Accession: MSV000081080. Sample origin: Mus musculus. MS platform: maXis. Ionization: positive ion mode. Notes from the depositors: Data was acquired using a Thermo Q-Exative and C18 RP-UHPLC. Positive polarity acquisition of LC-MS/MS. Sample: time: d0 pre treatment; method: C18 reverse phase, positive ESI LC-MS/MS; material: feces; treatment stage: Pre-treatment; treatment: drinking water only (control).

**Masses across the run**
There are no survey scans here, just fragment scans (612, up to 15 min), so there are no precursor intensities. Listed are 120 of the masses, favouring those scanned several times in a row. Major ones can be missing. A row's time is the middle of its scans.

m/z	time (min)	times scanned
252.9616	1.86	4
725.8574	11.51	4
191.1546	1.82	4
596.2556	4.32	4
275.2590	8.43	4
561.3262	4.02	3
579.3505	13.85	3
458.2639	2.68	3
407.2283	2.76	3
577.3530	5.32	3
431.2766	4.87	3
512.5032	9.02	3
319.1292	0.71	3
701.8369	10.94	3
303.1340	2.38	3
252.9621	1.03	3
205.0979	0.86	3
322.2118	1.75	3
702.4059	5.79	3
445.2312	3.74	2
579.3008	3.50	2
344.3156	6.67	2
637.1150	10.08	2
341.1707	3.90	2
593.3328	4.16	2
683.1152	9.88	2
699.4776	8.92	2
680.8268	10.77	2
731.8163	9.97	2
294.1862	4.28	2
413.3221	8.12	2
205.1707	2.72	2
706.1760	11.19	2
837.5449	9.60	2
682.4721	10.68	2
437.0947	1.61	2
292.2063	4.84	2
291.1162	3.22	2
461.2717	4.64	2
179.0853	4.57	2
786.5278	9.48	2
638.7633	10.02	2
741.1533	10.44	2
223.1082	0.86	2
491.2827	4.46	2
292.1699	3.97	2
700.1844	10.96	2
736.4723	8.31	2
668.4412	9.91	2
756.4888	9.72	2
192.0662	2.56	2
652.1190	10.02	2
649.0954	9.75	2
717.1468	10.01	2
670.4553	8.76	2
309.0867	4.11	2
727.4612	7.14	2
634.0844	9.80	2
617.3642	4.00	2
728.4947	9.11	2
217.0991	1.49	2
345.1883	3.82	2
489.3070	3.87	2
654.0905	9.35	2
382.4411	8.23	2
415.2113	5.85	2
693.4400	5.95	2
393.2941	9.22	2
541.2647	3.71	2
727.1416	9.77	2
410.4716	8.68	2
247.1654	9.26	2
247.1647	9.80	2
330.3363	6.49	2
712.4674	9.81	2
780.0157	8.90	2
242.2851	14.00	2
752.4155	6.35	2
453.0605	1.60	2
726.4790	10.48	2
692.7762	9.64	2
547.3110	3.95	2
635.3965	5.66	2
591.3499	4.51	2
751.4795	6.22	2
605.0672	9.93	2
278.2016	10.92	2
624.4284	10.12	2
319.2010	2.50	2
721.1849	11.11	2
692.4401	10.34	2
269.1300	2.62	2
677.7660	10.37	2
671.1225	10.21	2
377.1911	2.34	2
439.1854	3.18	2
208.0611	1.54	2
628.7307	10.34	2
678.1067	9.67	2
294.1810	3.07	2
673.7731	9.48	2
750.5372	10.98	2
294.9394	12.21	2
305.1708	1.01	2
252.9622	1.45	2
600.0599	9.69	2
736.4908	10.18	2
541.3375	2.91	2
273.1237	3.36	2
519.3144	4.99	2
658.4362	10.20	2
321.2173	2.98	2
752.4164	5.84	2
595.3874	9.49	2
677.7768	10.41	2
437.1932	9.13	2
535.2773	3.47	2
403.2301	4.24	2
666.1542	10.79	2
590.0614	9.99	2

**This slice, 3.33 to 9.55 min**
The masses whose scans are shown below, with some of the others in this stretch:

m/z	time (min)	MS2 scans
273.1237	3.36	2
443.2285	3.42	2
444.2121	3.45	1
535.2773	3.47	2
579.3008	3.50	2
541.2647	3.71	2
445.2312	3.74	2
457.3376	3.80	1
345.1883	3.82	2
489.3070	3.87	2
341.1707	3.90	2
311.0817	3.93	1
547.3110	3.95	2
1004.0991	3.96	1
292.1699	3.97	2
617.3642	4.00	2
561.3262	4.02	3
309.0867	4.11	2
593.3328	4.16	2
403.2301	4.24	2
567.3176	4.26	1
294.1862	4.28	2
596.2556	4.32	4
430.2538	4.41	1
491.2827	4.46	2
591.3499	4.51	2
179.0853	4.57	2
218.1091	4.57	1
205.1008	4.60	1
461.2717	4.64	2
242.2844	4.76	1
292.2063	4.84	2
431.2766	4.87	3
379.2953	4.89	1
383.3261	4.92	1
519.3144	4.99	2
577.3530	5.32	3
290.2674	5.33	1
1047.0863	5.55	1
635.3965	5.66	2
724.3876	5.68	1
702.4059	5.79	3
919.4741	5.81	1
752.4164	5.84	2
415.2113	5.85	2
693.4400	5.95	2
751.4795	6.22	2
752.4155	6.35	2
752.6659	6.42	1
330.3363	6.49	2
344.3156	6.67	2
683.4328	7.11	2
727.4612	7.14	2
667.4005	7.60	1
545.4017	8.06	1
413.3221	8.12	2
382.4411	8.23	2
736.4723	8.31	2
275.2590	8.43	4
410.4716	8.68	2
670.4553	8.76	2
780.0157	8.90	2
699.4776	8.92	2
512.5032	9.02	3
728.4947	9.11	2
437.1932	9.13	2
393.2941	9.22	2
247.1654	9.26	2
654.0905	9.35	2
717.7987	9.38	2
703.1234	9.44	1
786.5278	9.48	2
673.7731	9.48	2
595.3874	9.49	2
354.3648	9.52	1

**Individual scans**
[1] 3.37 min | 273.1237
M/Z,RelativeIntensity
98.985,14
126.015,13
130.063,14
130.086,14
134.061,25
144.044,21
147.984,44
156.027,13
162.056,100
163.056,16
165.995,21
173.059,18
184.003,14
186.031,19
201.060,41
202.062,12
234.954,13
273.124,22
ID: C15H17N2O3+; most likely C15H16N2O3 as [M+H]+. No structure assigned. Confidence 0.79.
Peak formulas, by exact mass:
- m/z 130.086 C6H12NO2+
- m/z 134.061 C8H8NO+
- m/z 144.044 C9H6NO+
- m/z 162.056 C9H8NO2+
- m/z 163.056 C13H7+
- m/z 173.059 C11H9O2+
- m/z 186.031 C11H6O3+•
- m/z 273.124 C15H17N2O3+ (precursor)

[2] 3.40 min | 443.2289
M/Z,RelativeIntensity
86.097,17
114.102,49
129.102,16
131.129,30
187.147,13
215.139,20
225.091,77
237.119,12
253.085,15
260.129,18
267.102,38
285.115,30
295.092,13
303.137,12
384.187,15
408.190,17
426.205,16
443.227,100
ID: Ion formula probably C23H31N4O5+. Confidence 0.84.
Peak formulas, by exact mass:
- m/z 86.097 C5H12N+
- m/z 114.102 C5H12N3+
- m/z 129.102 C6H13N2O+
- m/z 131.129 C5H15N4+
- m/z 215.139 C10H19N2O3+
- m/z 225.091 C15H13O2+
- m/z 237.119 C7H17N4O5+
- m/z 260.129 C15H18NO3+
- m/z 267.102 C17H15O3+
- m/z 408.190 C23H26N3O4+
- m/z 426.205 C23H28N3O5+
- m/z 443.227 C23H31N4O5+ (precursor)

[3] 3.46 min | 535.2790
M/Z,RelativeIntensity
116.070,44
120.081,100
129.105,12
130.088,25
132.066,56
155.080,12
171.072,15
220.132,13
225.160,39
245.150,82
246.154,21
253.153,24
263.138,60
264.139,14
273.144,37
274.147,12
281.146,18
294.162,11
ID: Ion formula probably C26H39N4O8+. This scan alone may not settle the call. Confidence 0.62.
Peak formulas, by exact mass:
- m/z 116.070 C5H10NO2+
- m/z 120.081 C8H10N+
- m/z 132.066 C5H10NO3+
- m/z 225.160 C12H21N2O2+
- m/z 245.150 C11H21N2O4+
- m/z 263.138 C14H19N2O3+
- m/z 273.144 C12H21N2O5+
- m/z 281.146 C9H21N4O6+

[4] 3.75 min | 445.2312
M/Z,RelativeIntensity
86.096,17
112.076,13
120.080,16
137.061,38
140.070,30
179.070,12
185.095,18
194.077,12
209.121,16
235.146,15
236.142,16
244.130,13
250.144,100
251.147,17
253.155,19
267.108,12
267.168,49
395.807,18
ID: C24H33N2O6+; most likely C24H32N2O6 as [M+H]+. No structure assigned. This scan alone may not settle the call. Confidence 0.71.
Possible structures for C24H32N2O6 [M+H]+ (probability):
- JBIR-94, COc1cc(CCC(=O)NCCCCNC(=O)CCc2ccc(O)c(OC)c2)ccc1O 0.29
- not listed 0.71
Peak formulas, by exact mass:
- m/z 86.096 C5H12N+
- m/z 112.076 C6H10NO+
- m/z 137.061 C8H9O2+
- m/z 140.070 C7H10NO2+
- m/z 179.070 C10H11O3+
- m/z 209.121 C15H15N+•
- m/z 235.146 C13H19N2O2+
- m/z 236.142 C17H18N+
- m/z 250.144 C14H20NO3+
- m/z 253.155 C13H21N2O3+

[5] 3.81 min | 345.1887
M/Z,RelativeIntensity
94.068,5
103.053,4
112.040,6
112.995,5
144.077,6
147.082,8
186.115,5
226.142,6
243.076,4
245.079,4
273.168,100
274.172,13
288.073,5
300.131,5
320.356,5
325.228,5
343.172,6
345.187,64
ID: C15H30NaO7+; most likely C15H30O7 as [M+Na]+. No structure assigned. This scan alone may not settle the call. Confidence 0.91.
Possible structures for C15H30O7 [M+Na]+ (probability):
- CC(O)COC(C)COC(C)COC(C)COCCC(=O)O 0.20
- CC(O)COC(C)COC(C)COC(C)COC(C)C(=O)O (in silico) 0.11
- CCCCOCCOCCOCCOCCOCCC(=O)O 0.06
- not listed 0.63
Peak formulas, by exact mass:
- m/z 103.053 C8H7+
- m/z 147.082 C10H11O+
- m/z 273.168 C12H26NaO5+
- m/z 345.187 C15H30NaO7+ (precursor)

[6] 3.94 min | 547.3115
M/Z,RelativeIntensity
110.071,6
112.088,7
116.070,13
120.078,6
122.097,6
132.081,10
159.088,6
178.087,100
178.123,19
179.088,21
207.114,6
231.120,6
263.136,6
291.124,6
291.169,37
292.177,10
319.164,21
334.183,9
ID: C28H43N4O7+; most likely C28H42N4O7 as [M+H]+. No structure assigned. This scan alone may not settle the call. Confidence 0.86.
Peak formulas, by exact mass:
- m/z 110.071 C5H8N3+
- m/z 112.088 C5H10N3+
- m/z 116.070 C5H10NO2+
- m/z 122.097 C8H12N+
- m/z 132.081 C9H10N+
- m/z 159.088 C5H11N4O2+
- m/z 178.087 C10H12NO2+
- m/z 178.123 C11H16NO+
- m/z 207.114 C11H15N2O2+
- m/z 263.136 C9H19N4O5+
- m/z 291.169 C16H23N2O3+
- m/z 292.177 C13H26NO6+

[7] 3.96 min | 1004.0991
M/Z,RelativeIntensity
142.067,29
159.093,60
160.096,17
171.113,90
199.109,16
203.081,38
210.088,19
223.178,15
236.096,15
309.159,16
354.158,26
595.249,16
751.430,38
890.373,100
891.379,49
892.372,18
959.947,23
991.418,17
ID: Unknown.

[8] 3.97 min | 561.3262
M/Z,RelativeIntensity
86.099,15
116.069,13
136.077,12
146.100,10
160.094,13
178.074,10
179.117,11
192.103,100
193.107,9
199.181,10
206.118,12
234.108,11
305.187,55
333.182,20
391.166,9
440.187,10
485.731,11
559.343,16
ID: C29H45N4O7+; most likely C29H44N4O7 as [M+H]+. No structure assigned. This scan alone may not settle the call. Confidence 0.84.
Peak formulas, by exact mass:
- m/z 136.077 C8H10NO+
- m/z 178.074 C9H10N2O2+•
- m/z 192.103 C11H14NO2+
- m/z 199.181 C11H23N2O+
- m/z 206.118 C12H16NO2+
- m/z 234.108 C8H16N3O5+
- m/z 305.187 C17H25N2O3+
- m/z 333.182 C18H25N2O4+

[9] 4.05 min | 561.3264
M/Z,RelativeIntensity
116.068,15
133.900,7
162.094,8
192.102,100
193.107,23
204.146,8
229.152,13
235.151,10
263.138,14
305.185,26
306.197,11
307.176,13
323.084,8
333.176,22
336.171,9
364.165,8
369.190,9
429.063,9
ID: C29H45N4O7+; most likely C29H44N4O7 as [M+H]+. No structure assigned. This scan alone may not settle the call. Confidence 0.87.
Peak formulas, by exact mass:
- m/z 192.102 C11H14NO2+
- m/z 263.138 C14H19N2O3+
- m/z 305.185 C17H25N2O3+
- m/z 306.197 C20H24N3+
- m/z 333.176 C13H25N4O6+

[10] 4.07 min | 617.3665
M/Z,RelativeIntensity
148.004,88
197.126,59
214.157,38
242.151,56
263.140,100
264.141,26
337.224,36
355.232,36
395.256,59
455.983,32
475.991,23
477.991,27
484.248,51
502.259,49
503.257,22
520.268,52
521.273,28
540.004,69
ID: C31H49N6O7+; most likely C31H48N6O7 as [M+H]+. No structure assigned. Confidence 0.90. Class: Polypeptides. This scan alone may not settle the call.
Peak formulas, by exact mass:
- m/z 197.126 C5H17N4O4+
- m/z 242.151 C11H20N3O3+
- m/z 263.140 C14H19N2O3+
- m/z 503.257 C28H33N5O4+•

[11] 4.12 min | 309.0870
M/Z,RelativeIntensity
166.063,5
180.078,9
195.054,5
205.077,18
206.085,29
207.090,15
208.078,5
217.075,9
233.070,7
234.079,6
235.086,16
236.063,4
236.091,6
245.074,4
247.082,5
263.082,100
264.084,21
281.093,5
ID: Likely Flazin, O=C(O)c1cc2c([nH]c3ccccc32)c(-c2ccc(CO)o2)n1 (C17H12N2O4, [M+H]+). Confidence 0.78.
Possible structures for C17H12N2O4 [M+H]+ (probability):
- Flazin, O=C(O)c1cc2c([nH]c3ccccc32)c(-c2ccc(CO)o2)n1 0.78
- not listed 0.22
Peak formulas, by exact mass:
- m/z 205.077 C14H9N2+
- m/z 206.085 C14H10N2+•
- m/z 217.075 C15H9N2+
- m/z 233.070 C15H9N2O+
- m/z 235.086 C15H11N2O+
- m/z 263.082 C16H11N2O2+
- m/z 281.093 C16H13N2O3+

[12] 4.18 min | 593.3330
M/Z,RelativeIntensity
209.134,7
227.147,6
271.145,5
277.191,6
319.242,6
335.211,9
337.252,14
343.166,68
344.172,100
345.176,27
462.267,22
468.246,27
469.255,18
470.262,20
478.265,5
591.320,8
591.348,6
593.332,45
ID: C33H45N4O6+; most likely C33H44N4O6 as [M+H]+. No structure assigned. Confidence 0.83.
Possible structures for C33H44N4O6 [M+H]+ (probability):
- CCC1=C(C)C(=O)NC1CC1=NC(=Cc2[nH]c(CC3NC(=O)C(CC)C3C)c(C)c2CCC(=O)O)C(CCC(=O)O)=C1C (in silico) 0.12
- CCC=C(C)C(Cc1[nH]c(C=C2N=C(CC3NC(=O)C(C)=C3CC)C(C)=C2CCC(=O)O)c(CCC(=O)O)c1C)NC=O 0.04
- not listed 0.84
Peak formulas, by exact mass:
- m/z 209.134 C16H17+
- m/z 271.145 C16H19N2O2+
- m/z 277.191 C16H25N2O2+
- m/z 319.242 C24H31+
- m/z 335.211 C22H27N2O+
- m/z 337.252 C24H33O+
- m/z 343.166 C19H23N2O4+
- m/z 344.172 C19H24N2O4+•
- m/z 469.255 C26H35N3O5+•
- m/z 593.332 C33H45N4O6+ (precursor)

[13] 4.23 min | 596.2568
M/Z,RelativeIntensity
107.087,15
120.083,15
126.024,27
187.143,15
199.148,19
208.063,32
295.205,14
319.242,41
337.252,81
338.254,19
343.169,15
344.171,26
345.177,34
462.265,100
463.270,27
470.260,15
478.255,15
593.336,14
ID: C26H46NO10S2+; most likely C26H45NO10S2 as [M+H]+. No structure assigned. Confidence 0.82. Class: Steroids and steroid derivatives.
Possible structures for C26H45NO10S2 [M+H]+ (probability):
- 3-Sulfocholyltaurine, CC(CCC(=O)NCCS(=O)(=O)O)C1CCC2C3C(O)CC4CC(OS(=O)(=O)O)CCC4(C)C3CC(O)C12C 0.45
- CC(CCC(=O)NCCS(=O)(=O)O)C1CCC2C3C(OS(=O)(=O)O)CC4CC(O)CCC4(C)C3CC(O)C12C 0.06
- CC(CCC(=O)NCCS(=O)(=O)O)C1CCC2C3C(O)CC4CC(O)CCC4(C)C3CC(OS(=O)(=O)O)C12C (in silico) 0.03
- not listed 0.46
Peak formulas, by exact mass:
- m/z 120.083 C5H14NS+
- m/z 199.148 C15H19+
- m/z 208.063 C7H14NO4S+
- m/z 295.205 C21H27O+
- m/z 319.242 C24H31+
- m/z 337.252 C24H33O+
- m/z 345.177 C13H29O10+
- m/z 478.255 C26H38O8+•

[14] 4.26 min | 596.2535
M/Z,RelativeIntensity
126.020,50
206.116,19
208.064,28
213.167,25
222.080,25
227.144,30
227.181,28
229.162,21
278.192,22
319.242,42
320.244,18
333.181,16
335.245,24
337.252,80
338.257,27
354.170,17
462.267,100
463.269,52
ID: C26H46NO10S2+; most likely C26H45NO10S2 as [M+H]+. No structure assigned. Confidence 0.81. Class: Steroids and steroid derivatives.
Possible structures for C26H45NO10S2 [M+H]+ (probability):
- 3-Sulfocholyltaurine, CC(CCC(=O)NCCS(=O)(=O)O)C1CCC2C3C(O)CC4CC(OS(=O)(=O)O)CCC4(C)C3CC(O)C12C 0.22
- CC(CCC(=O)NCCS(=O)(=O)O)C1CCC2C3C(OS(=O)(=O)O)CC4CC(O)CCC4(C)C3CC(O)C12C 0.04
- CC(CCC(=O)NCCS(=O)(=O)O)C1CCC2C3C(OS(=O)(=O)O)C(O)C4CC(O)CCC4(C)C3CCC12C 0.04
- not listed 0.70
Peak formulas, by exact mass:
- m/z 208.064 C7H14NO4S+
- m/z 213.167 C13H25S+
- m/z 222.080 C8H16NO4S+
- m/z 227.144 C16H19O+
- m/z 227.181 C17H23+
- m/z 229.162 C13H25OS+
- m/z 278.192 C20H24N+
- m/z 319.242 C24H31+
- m/z 337.252 C24H33O+
- m/z 462.267 C22H40NO9+

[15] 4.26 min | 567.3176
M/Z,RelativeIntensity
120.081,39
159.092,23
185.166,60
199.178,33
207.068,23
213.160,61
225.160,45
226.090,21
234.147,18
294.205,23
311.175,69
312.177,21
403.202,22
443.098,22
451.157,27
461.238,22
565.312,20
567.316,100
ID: By mass alone: 159.092 C10H11N2+, 120.081 C8H10N+.

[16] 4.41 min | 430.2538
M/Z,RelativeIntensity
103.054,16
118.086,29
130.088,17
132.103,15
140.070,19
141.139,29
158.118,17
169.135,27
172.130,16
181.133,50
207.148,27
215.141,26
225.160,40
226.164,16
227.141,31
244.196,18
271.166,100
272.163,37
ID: By mass alone: 169.135 C9H17N2O+, 141.139 C8H17N2+, 132.103 C6H14NO2+, 118.086 C5H12NO2+, 103.054 C8H7+.

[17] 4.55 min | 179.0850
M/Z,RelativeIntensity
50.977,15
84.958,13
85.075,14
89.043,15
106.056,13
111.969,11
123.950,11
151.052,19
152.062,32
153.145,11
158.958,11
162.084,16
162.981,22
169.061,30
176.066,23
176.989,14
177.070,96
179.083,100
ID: Ion formula probably C14H11+.

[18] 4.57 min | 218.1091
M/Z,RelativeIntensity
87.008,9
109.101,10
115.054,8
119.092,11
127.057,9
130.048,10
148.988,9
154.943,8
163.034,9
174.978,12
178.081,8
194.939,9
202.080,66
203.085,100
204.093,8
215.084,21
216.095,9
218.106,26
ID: Unassigned.

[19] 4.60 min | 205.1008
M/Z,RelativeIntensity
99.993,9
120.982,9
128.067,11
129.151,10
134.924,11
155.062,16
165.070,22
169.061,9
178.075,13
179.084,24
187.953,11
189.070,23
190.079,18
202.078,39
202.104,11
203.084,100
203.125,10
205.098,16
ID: Ion formula probably C16H13+.

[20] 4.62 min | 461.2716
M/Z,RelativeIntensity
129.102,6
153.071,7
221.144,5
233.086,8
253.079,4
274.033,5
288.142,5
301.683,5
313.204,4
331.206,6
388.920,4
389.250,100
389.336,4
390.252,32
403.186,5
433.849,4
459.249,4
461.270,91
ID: C21H42NaO9+; most likely C21H42O9 as [M+Na]+. No structure assigned. This scan alone may not settle the call. Confidence 0.90.
Possible structures for C21H42O9 [M+Na]+ (probability):
- CCCCCCOCCOCCOCCOCCOCCOCCOCCC(=O)O 0.31
- CC(O)COC(C)COC(C)COC(C)COC(C)COC(C)COCCC(=O)O 0.14
- not listed 0.55
Peak formulas, by exact mass:
- m/z 153.071 C12H9+
- m/z 389.250 C18H38NaO7+
- m/z 461.270 C21H42NaO9+ (precursor)

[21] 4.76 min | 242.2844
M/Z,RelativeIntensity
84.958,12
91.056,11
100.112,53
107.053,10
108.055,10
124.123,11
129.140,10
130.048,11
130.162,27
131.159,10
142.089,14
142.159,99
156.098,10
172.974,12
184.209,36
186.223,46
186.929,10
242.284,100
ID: Composition C16H36N+; not identified further.

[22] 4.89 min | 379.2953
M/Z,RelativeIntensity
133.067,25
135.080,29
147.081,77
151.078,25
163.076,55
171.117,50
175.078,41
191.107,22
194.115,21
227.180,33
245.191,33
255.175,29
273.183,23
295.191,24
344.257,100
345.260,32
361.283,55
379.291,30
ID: Ion formula probably C22H39N2O3+. Confidence 0.54.
Peak formulas, by exact mass:
- m/z 135.080 C9H11O+
- m/z 147.081 C10H11O+
- m/z 163.076 C10H11O2+
- m/z 171.117 C13H15+
- m/z 191.107 C12H15O2+
- m/z 245.191 C17H25O+
- m/z 344.257 C22H34NO2+
- m/z 361.283 C22H37N2O2+

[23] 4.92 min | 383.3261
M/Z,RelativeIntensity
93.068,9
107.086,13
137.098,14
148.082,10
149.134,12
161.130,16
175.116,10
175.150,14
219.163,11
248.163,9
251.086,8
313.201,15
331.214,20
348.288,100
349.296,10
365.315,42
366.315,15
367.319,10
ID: Ion formula probably C22H43N2O3+. This scan alone may not settle the call. Confidence 0.78.
Possible structures for C22H39NO3 [M+NH4]+ (probability):
- 6-(2-oxo-4-tridecyloxetan-3-ylidene)hexanamide, CCCCCCCCCCCCCC1OC(=O)C1=CCCCCC(N)=O 0.11
- not listed 0.89
Peak formulas, by exact mass:
- m/z 107.086 C8H11+
- m/z 348.288 C22H38NO2+
- m/z 365.315 C22H41N2O2+

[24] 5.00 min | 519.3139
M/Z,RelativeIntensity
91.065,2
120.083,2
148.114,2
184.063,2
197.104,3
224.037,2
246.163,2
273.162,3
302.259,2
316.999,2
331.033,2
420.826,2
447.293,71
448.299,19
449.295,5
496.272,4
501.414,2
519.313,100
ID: C24H48NaO10+; most likely C24H48O10 as [M+Na]+. No structure assigned. This scan alone may not settle the call. Confidence 0.79.
Possible structures for C24H48O10 [M+Na]+ (probability):
- CC(O)COC(C)COC(C)COC(C)COC(C)COC(C)COC(C)COCCC(=O)O 0.16
- CC(O)COC(C)COC(C)COC(C)COC(C)COC(C)COC(C)COC(C)C(=O)O (in silico) 0.03
- not listed 0.81

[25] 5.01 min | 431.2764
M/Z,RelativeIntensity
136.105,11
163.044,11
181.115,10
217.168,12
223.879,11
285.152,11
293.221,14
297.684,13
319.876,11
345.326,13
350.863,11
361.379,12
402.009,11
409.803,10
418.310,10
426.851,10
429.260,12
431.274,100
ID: Ion formula probably C24H40NaO5+. This scan alone may not settle the call. Much of the strong signal is not assigned to this ion.

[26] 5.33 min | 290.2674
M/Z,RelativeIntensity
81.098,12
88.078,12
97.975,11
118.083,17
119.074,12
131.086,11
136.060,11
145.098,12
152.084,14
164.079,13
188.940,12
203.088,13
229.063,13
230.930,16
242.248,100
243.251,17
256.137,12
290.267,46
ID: Ion formula probably C16H36NO3+. This scan alone may not settle the call. Much of the strong signal is not assigned to this ion.

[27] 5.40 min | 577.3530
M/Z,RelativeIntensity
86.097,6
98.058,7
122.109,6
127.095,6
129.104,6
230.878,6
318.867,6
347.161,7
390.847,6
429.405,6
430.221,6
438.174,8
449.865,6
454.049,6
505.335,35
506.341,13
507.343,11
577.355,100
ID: By mass alone: 86.097 C5H12N+.

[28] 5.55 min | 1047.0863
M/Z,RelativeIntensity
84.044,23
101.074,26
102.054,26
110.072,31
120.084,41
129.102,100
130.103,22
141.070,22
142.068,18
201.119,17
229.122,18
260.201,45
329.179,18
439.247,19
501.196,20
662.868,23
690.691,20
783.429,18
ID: By mass alone: 141.070 C11H9+, 102.054 C4H8NO2+.

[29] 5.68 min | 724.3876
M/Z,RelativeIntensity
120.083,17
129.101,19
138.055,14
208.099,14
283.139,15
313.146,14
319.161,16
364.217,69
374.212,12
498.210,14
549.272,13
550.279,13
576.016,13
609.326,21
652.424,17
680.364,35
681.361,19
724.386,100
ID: Ion formula probably C45H50N5O4+. Confidence 0.56.
Possible structures for C45H49N5O4 [M+H]+ (probability):
- Vepdegestrant, O=C1CCC(N2Cc3cc(N4CCN(CC5CCN(c6ccc(C7c8ccc(O)cc8CCC7c7ccccc7)cc6)CC5)CC4)ccc3C2=O)C(=O)N1 0.46
- not listed 0.54
Peak formulas, by exact mass:
- m/z 138.055 C7H8NO2+
- m/z 208.099 C14H12N2+•
- m/z 283.139 C12H19N4O4+
- m/z 374.212 C25H28NO2+
- m/z 498.210 C34H28NO3+
- m/z 549.272 C35H37N2O4+
- m/z 609.326 C40H41N4O2+
- m/z 680.364 C43H46N5O3+
- m/z 681.361 C44H47N3O4+•
- m/z 724.386 C45H50N5O4+ (precursor)

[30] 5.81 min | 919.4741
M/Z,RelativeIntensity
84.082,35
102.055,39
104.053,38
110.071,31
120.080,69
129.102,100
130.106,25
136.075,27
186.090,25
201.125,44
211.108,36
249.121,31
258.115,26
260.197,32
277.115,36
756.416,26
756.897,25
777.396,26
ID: By mass alone: 102.055 C4H8NO2+, 84.082 C5H10N+.

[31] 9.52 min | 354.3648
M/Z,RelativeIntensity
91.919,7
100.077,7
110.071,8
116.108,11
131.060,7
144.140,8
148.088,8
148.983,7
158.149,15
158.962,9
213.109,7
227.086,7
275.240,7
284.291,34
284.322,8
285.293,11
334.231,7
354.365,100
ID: By mass alone: 131.060 C8H7N2+, 116.108 C6H14NO+, 100.077 C5H10NO+.

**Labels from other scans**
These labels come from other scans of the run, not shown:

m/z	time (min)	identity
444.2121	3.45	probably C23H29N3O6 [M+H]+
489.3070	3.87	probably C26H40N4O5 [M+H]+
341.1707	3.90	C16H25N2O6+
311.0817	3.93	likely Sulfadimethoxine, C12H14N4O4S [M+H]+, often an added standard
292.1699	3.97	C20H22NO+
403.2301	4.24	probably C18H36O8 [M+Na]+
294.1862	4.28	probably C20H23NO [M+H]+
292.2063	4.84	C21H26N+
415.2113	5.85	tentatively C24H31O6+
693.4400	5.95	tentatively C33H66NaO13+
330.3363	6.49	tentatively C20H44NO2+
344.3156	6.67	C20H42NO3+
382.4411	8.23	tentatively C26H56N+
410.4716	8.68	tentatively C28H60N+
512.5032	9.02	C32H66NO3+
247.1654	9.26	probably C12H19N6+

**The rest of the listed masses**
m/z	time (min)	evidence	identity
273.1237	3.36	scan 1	probably C15H16N2O3 [M+H]+
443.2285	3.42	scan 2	tentatively C23H31N4O5+
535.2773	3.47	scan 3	tentatively C26H39N4O8+
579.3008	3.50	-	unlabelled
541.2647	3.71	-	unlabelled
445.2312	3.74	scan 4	probably C24H32N2O6 [M+H]+
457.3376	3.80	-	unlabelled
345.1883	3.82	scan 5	probably C15H30O7 [M+Na]+
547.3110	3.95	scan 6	probably C28H42N4O7 [M+H]+
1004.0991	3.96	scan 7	unlabelled
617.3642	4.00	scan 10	probably C31H48N6O7 [M+H]+
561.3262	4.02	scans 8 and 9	probably C29H44N4O7 [M+H]+
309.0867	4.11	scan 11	likely Flazin, C17H12N2O4 [M+H]+
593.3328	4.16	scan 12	probably C33H44N4O6 [M+H]+
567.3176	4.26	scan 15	unlabelled
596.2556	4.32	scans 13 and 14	probably C26H45NO10S2 [M+H]+
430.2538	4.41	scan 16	unlabelled
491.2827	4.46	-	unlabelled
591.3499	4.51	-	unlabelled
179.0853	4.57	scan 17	tentatively C14H11+
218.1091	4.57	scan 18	unlabelled
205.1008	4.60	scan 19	tentatively C16H13+
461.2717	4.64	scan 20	probably C21H42O9 [M+Na]+
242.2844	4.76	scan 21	probably C16H36N+
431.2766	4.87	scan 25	tentatively C24H40NaO5+ (the spectrum may be mixed)
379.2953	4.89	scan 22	tentatively C22H39N2O3+
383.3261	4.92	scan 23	tentatively C22H43N2O3+
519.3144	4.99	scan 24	probably C24H48O10 [M+Na]+
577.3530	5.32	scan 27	unlabelled
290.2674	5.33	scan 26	tentatively C16H36NO3+ (the spectrum may be mixed)
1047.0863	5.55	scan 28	unlabelled
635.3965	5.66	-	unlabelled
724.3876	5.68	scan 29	tentatively C45H50N5O4+
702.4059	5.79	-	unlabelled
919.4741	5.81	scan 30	unlabelled
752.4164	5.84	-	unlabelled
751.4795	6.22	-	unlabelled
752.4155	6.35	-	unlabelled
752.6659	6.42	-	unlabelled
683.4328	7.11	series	likely a PEG-type polymer or detergent, one of a series 44.026 Da apart in neutral mass
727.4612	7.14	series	likely a PEG-type polymer or detergent, one of a series 44.026 Da apart in neutral mass
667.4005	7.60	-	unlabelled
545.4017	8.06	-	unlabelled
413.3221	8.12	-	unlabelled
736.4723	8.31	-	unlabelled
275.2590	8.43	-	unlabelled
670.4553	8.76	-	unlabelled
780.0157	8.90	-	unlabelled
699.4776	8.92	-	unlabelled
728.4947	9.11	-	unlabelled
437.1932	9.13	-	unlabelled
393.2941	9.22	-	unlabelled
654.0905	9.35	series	likely a PEG-type polymer or detergent, one of a series 44.026 Da apart in neutral mass
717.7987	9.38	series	likely a PEG-type polymer or detergent, one of a series 44.026 Da apart in neutral mass
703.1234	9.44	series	likely a PEG-type polymer or detergent, one of a series 44.026 Da apart in neutral mass
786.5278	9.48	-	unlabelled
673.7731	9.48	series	likely a PEG-type polymer or detergent, one of a series 44.026 Da apart in neutral mass
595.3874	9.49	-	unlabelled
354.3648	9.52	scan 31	unlabelled